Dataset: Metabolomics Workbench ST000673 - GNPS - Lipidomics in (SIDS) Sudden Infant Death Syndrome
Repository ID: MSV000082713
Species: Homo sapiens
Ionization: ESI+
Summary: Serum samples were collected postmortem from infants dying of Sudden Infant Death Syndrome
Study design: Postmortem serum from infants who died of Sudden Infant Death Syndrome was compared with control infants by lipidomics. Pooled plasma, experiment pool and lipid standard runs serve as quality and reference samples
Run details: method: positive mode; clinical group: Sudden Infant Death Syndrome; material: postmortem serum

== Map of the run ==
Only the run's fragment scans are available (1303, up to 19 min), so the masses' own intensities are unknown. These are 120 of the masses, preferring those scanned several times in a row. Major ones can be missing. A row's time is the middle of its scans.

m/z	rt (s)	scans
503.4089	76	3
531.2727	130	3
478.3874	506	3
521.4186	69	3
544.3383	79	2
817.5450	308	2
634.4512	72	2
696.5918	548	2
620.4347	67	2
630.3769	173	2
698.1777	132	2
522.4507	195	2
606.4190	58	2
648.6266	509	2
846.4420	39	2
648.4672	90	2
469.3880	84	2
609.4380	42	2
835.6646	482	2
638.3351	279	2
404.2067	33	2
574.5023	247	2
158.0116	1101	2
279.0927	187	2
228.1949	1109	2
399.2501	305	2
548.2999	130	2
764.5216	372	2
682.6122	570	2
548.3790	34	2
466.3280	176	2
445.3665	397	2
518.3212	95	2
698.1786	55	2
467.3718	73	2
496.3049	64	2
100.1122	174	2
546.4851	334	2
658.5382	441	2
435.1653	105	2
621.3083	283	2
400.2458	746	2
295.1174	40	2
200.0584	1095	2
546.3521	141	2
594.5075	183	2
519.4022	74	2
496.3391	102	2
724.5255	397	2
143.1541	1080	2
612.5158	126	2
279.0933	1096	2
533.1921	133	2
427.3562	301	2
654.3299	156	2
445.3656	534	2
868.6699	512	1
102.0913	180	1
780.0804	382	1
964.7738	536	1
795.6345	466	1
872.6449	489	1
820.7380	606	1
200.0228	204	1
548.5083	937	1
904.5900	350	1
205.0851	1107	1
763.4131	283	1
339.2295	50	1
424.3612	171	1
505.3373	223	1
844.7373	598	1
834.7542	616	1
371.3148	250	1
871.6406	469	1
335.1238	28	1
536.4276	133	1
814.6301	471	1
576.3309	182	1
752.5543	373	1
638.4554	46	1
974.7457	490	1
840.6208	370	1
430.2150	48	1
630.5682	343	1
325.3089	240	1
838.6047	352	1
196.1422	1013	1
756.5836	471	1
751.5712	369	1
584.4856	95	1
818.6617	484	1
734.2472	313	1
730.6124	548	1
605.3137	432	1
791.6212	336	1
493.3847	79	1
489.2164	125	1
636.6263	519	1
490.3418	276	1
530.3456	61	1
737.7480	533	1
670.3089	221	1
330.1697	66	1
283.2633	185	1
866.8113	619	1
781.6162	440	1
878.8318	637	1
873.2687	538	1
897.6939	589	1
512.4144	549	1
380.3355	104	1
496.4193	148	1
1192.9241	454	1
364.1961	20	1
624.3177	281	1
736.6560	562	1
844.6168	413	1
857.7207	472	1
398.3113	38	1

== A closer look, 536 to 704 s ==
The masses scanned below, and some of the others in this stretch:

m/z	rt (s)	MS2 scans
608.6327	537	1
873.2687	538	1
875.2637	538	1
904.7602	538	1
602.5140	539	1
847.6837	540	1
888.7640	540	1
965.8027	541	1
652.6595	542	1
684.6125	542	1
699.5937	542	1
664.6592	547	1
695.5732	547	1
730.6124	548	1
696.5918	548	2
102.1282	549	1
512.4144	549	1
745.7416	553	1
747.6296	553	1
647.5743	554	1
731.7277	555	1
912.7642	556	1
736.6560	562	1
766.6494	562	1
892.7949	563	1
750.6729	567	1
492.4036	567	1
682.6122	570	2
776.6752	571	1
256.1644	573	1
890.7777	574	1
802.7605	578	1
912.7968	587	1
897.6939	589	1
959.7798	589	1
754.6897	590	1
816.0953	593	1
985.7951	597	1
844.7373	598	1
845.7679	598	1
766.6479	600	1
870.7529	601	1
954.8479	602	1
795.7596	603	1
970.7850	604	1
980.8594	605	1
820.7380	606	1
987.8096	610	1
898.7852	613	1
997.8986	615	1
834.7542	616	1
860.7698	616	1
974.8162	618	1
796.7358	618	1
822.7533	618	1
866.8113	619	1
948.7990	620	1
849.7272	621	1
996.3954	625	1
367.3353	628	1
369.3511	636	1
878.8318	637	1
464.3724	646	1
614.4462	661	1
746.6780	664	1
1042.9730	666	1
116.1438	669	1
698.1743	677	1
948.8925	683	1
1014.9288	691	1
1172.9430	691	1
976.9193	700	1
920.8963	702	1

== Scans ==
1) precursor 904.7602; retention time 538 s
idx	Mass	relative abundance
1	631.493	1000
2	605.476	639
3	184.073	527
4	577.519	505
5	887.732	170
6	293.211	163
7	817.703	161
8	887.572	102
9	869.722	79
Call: C55H98O8, [M+NH4]+: TG 52:4;O2 or an isomer (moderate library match). Class: triacylglycerol.
Fragment ions: m/z 293.211 C18H29O3+; m/z 577.519 C37H69O4+; m/z 605.476 C37H65O6+; m/z 631.493 C39H67O6+; m/z 887.732 C55H99O8+ loss of NH3

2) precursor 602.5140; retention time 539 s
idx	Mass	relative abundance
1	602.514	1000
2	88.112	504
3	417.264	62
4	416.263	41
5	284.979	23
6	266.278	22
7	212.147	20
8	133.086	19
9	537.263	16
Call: Candidate ion formulas, none certain: C38H68NO4+, score 0.28. Fragments with one fitting formula: 88.112 C5H14N+.

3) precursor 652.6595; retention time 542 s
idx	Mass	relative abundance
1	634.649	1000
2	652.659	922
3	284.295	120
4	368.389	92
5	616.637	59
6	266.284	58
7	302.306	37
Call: C42H85NO3, seen as [M+H]+: Cer 42:0;O2. Sum composition; the individual chains are not resolved. Belongs to ceramide.
Fragment ions: m/z 266.284 C18H36N+; m/z 284.295 C18H38NO+; m/z 302.306 C18H40NO2+; m/z 368.389 C24H50NO+; m/z 616.637 C42H82NO+ loss of 2 H2O; m/z 634.649 C42H84NO2+ loss of H2O; m/z 652.659 C42H86NO3+ (precursor)

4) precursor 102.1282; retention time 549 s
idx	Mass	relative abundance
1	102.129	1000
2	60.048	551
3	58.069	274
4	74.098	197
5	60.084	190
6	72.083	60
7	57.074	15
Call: Tentative composition C6H16N+. Much of the strong signal is not assigned to this ion.

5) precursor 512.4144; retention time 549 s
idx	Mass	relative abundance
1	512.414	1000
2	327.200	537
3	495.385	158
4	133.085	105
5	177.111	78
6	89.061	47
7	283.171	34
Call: Tentative composition C26H58NO8+. This spectrum alone may not be enough to confirm it.
Fragment ions: m/z 133.085 C6H13O3+; m/z 327.200 C14H31O8+; m/z 512.414 C26H58NO8+ (precursor)
Structure candidates for C26H54O8 [M+NH4]+, most likely first: Dodecylheptaglycol, CCCCCCCCCCCCOCCOCCOCCOCCOCCOCCOCCO: 0.33; not listed: 0.67

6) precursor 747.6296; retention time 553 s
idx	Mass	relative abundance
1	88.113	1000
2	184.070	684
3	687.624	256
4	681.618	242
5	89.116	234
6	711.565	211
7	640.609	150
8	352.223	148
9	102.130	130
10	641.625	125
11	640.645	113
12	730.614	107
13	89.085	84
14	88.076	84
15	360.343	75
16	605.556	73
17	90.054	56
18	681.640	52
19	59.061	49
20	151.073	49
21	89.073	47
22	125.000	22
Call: Fragments with one fitting formula: 90.054 C3H8NO2+, 88.113 C5H14N+, 88.076 C4H10NO+.

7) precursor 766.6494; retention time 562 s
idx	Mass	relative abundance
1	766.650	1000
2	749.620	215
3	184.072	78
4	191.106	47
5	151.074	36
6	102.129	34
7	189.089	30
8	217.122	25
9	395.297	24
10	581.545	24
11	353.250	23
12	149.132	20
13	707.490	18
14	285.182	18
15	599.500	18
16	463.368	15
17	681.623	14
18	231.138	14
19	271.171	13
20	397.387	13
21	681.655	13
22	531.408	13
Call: Fragments with one fitting formula: 149.132 C11H17+, 102.129 C6H16N+.

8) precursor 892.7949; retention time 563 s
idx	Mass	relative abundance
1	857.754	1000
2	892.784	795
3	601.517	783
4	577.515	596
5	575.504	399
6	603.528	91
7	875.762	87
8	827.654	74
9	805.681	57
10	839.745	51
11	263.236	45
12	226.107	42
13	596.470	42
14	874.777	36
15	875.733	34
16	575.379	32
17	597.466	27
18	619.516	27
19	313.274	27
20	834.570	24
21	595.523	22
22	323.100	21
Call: Tentative composition C55H106NO7+. This spectrum alone may not be enough to confirm it.

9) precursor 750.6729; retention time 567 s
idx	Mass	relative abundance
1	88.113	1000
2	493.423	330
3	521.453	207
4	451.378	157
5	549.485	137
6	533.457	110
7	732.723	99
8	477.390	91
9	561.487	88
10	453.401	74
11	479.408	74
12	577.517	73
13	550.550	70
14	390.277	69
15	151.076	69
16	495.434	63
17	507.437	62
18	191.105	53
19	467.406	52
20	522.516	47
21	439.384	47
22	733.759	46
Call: Fragments with one fitting formula: 151.076 C9H11O2+, 88.113 C5H14N+.

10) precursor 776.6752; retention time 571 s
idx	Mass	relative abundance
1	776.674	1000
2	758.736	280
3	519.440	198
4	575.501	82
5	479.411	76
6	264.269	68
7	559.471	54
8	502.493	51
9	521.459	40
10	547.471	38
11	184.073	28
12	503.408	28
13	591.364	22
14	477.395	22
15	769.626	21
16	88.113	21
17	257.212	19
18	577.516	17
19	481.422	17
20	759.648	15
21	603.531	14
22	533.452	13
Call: Composition C48H90NO6+; not identified further. Likely class: Glycerolipids.
Fragment ions: m/z 257.212 C15H29O3+; m/z 264.269 C18H34N+; m/z 477.395 C30H53O4+; m/z 479.411 C30H55O4+; m/z 503.408 C32H55O4+; m/z 519.440 C33H59O4+; m/z 521.459 C33H61O4+; m/z 547.471 C35H63O4+; m/z 559.471 C36H63O4+; m/z 759.648 C48H87O6+ loss of NH3; m/z 776.674 C48H90NO6+ (precursor)

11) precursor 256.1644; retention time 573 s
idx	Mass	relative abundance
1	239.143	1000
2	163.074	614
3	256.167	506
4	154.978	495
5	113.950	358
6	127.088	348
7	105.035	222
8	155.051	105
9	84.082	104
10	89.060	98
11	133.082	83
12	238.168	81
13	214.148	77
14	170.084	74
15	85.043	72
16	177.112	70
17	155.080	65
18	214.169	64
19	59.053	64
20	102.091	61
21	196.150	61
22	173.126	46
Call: Fragments with one fitting formula: 89.060 C4H9O2+, 84.082 C5H10N+.

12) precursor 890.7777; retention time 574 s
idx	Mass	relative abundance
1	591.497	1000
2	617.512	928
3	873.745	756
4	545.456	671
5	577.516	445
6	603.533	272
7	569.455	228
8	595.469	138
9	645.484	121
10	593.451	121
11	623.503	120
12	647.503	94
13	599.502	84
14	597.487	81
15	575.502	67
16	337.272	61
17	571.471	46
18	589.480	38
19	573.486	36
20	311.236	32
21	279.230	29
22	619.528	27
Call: Ion C55H104NO7+, likely [M+NH4]+ of C55H100O7; structure open. Likely class: Glycerolipids.
Fragment ions: m/z 545.456 C35H61O4+; m/z 575.502 C37H67O4+; m/z 591.497 C37H67O5+; m/z 603.533 C39H71O4+; m/z 617.512 C39H69O5+

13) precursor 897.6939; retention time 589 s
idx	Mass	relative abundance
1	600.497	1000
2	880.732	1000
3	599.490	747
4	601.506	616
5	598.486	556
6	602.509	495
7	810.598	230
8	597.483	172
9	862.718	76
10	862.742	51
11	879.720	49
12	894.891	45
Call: Composition C57H94NaO6+; not identified further. This ion alone may not settle the call.

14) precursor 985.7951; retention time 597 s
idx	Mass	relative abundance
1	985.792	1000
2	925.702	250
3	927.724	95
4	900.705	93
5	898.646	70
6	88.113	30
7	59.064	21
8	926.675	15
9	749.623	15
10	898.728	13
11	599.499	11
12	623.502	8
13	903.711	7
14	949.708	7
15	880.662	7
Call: Tentative composition C63H105N2O6+. This ion alone may not settle the call.

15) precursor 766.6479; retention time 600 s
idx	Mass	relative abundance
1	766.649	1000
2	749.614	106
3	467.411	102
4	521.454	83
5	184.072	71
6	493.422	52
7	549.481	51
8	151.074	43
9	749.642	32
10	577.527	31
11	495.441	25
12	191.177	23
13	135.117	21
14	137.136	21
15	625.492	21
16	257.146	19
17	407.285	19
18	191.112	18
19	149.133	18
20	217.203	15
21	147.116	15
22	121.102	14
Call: Fragments with one fitting formula: 149.133 C11H17+, 147.116 C11H15+, 135.117 C10H15+.

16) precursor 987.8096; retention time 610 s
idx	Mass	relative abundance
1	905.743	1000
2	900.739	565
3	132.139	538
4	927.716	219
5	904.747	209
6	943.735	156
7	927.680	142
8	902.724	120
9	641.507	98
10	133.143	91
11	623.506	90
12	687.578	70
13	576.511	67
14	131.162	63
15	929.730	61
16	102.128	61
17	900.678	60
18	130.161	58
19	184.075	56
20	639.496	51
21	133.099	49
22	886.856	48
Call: Tentative composition C56H112N2O9P+.
Fragment ions: m/z 102.128 C6H16N+; m/z 132.139 C7H18NO+; m/z 184.075 C5H15NO4P+; m/z 576.511 C33H71NO4P+; m/z 900.739 C52H103NO8P+ loss of C4H9NO; m/z 902.724 C51H101NO9P+ loss of C5H11N; m/z 929.730 C52H102N2O9P+ loss of C4H10

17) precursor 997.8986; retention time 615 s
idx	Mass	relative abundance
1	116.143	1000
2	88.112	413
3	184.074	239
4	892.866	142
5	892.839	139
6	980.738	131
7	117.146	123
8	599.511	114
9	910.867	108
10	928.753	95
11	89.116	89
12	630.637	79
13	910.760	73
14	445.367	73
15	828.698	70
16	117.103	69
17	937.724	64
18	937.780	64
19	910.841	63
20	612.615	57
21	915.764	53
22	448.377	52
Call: Fragments with one fitting formula: 117.103 C5H13N2O+, 116.143 C7H18N+, 88.112 C5H14N+.

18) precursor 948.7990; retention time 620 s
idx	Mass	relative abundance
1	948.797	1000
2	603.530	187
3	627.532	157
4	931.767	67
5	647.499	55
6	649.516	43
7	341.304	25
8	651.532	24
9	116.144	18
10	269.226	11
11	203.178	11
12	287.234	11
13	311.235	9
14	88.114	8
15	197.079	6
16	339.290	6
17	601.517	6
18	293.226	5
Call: Composition C61H106NO6+; not identified further.

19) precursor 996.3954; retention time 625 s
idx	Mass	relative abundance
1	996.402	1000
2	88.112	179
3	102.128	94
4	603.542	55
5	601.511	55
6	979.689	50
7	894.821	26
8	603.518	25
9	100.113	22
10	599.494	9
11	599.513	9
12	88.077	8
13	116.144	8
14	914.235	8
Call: Fragments with one fitting formula: 102.128 C6H16N+, 100.113 C6H14N+, 88.112 C5H14N+.

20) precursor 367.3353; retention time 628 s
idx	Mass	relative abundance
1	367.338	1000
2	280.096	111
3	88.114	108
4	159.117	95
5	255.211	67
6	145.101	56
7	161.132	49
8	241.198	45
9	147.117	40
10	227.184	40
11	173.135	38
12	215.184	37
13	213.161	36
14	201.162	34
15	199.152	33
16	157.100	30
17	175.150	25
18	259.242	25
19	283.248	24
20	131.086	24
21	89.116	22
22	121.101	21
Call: Tentative composition C27H43+.

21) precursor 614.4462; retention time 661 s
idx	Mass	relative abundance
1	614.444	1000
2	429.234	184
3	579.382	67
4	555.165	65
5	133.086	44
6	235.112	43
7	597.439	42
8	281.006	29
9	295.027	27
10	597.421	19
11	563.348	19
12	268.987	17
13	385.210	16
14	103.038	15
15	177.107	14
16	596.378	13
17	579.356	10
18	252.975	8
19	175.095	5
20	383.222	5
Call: Precursor loses NH3 to 597.421. Fragments with one fitting formula: 133.086 C6H13O3+.

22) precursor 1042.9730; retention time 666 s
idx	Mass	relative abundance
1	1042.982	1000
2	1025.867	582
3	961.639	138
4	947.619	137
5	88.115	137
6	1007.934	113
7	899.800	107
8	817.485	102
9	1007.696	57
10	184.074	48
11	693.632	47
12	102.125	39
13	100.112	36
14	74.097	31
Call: Fragments with one fitting formula: 100.112 C6H14N+, 74.097 C4H12N+.

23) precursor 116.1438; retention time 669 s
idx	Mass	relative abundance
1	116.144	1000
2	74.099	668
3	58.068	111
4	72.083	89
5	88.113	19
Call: Tentative composition C7H18N+. This scan alone may not settle the call.

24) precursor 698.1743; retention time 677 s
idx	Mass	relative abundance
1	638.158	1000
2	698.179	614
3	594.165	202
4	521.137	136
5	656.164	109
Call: Candidate ion formulas, none certain: C24H37NNaO21+, score 0.20. Precursor loses C2H2O to 656.164, C2H4O2 to 638.158.

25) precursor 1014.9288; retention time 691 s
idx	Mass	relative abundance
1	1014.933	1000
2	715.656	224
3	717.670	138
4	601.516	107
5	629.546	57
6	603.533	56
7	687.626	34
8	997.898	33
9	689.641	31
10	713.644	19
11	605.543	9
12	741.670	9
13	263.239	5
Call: Tentative composition C65H122NO6+. The selected precursor is its M+2 isotope peak.

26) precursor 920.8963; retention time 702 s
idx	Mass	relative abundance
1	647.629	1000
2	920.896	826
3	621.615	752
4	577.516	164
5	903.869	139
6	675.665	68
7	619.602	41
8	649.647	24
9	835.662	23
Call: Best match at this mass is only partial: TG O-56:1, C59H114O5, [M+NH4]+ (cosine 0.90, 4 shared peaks).

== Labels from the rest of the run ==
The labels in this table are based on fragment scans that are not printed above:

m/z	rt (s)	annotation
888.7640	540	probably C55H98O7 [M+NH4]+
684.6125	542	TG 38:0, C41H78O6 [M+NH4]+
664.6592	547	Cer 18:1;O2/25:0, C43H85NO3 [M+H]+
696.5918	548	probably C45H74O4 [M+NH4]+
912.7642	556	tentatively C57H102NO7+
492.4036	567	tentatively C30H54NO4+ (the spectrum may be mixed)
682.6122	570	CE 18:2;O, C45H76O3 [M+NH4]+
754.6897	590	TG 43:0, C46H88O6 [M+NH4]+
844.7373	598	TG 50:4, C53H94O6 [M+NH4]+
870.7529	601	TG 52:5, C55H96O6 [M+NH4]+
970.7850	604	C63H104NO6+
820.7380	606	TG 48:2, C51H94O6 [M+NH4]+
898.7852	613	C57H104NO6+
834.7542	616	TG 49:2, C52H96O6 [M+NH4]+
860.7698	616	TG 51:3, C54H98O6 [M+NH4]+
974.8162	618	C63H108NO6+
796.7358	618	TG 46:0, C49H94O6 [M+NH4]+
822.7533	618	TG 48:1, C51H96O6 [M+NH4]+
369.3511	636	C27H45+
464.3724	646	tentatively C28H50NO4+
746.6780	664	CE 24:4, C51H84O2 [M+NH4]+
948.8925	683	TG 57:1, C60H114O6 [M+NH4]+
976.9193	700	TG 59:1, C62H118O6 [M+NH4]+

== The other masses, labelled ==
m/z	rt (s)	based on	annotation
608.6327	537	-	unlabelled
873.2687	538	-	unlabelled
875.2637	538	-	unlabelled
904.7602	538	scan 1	tentatively TG 52:4;O2 or an isomer, C55H98O8 [M+NH4]+
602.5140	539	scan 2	unlabelled
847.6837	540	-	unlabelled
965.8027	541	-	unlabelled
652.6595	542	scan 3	putatively Cer 42:0;O2, C42H85NO3 [M+H]+
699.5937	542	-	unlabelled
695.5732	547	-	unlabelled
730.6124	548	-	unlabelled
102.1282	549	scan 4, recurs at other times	tentatively C6H16N+ (the spectrum may be mixed) (perhaps background, or a peak's tail)
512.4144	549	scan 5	tentatively C26H58NO8+
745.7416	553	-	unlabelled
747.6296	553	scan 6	unlabelled
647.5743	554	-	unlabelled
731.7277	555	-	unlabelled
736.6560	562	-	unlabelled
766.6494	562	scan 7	unlabelled
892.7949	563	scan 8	tentatively C55H106NO7+
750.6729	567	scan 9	unlabelled
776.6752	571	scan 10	C48H90NO6+
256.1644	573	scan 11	unlabelled
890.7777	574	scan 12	probably C55H100O7 [M+NH4]+
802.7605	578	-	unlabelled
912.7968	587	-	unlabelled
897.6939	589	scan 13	probably C57H94NaO6+
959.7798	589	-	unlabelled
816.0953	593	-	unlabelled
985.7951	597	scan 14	tentatively C63H105N2O6+
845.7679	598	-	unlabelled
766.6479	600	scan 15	unlabelled
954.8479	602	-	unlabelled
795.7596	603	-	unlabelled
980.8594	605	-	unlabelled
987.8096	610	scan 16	tentatively C56H112N2O9P+
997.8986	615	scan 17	unlabelled
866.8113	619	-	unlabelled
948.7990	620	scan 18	probably C61H106NO6+
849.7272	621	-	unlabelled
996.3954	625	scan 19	unlabelled
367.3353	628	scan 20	tentatively C27H43+
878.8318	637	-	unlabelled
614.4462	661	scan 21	unlabelled
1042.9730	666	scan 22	unlabelled
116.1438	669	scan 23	tentatively C7H18N+
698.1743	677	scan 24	unlabelled
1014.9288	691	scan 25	perhaps an isotope peak of C65H122NO6+
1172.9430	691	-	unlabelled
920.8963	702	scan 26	unlabelled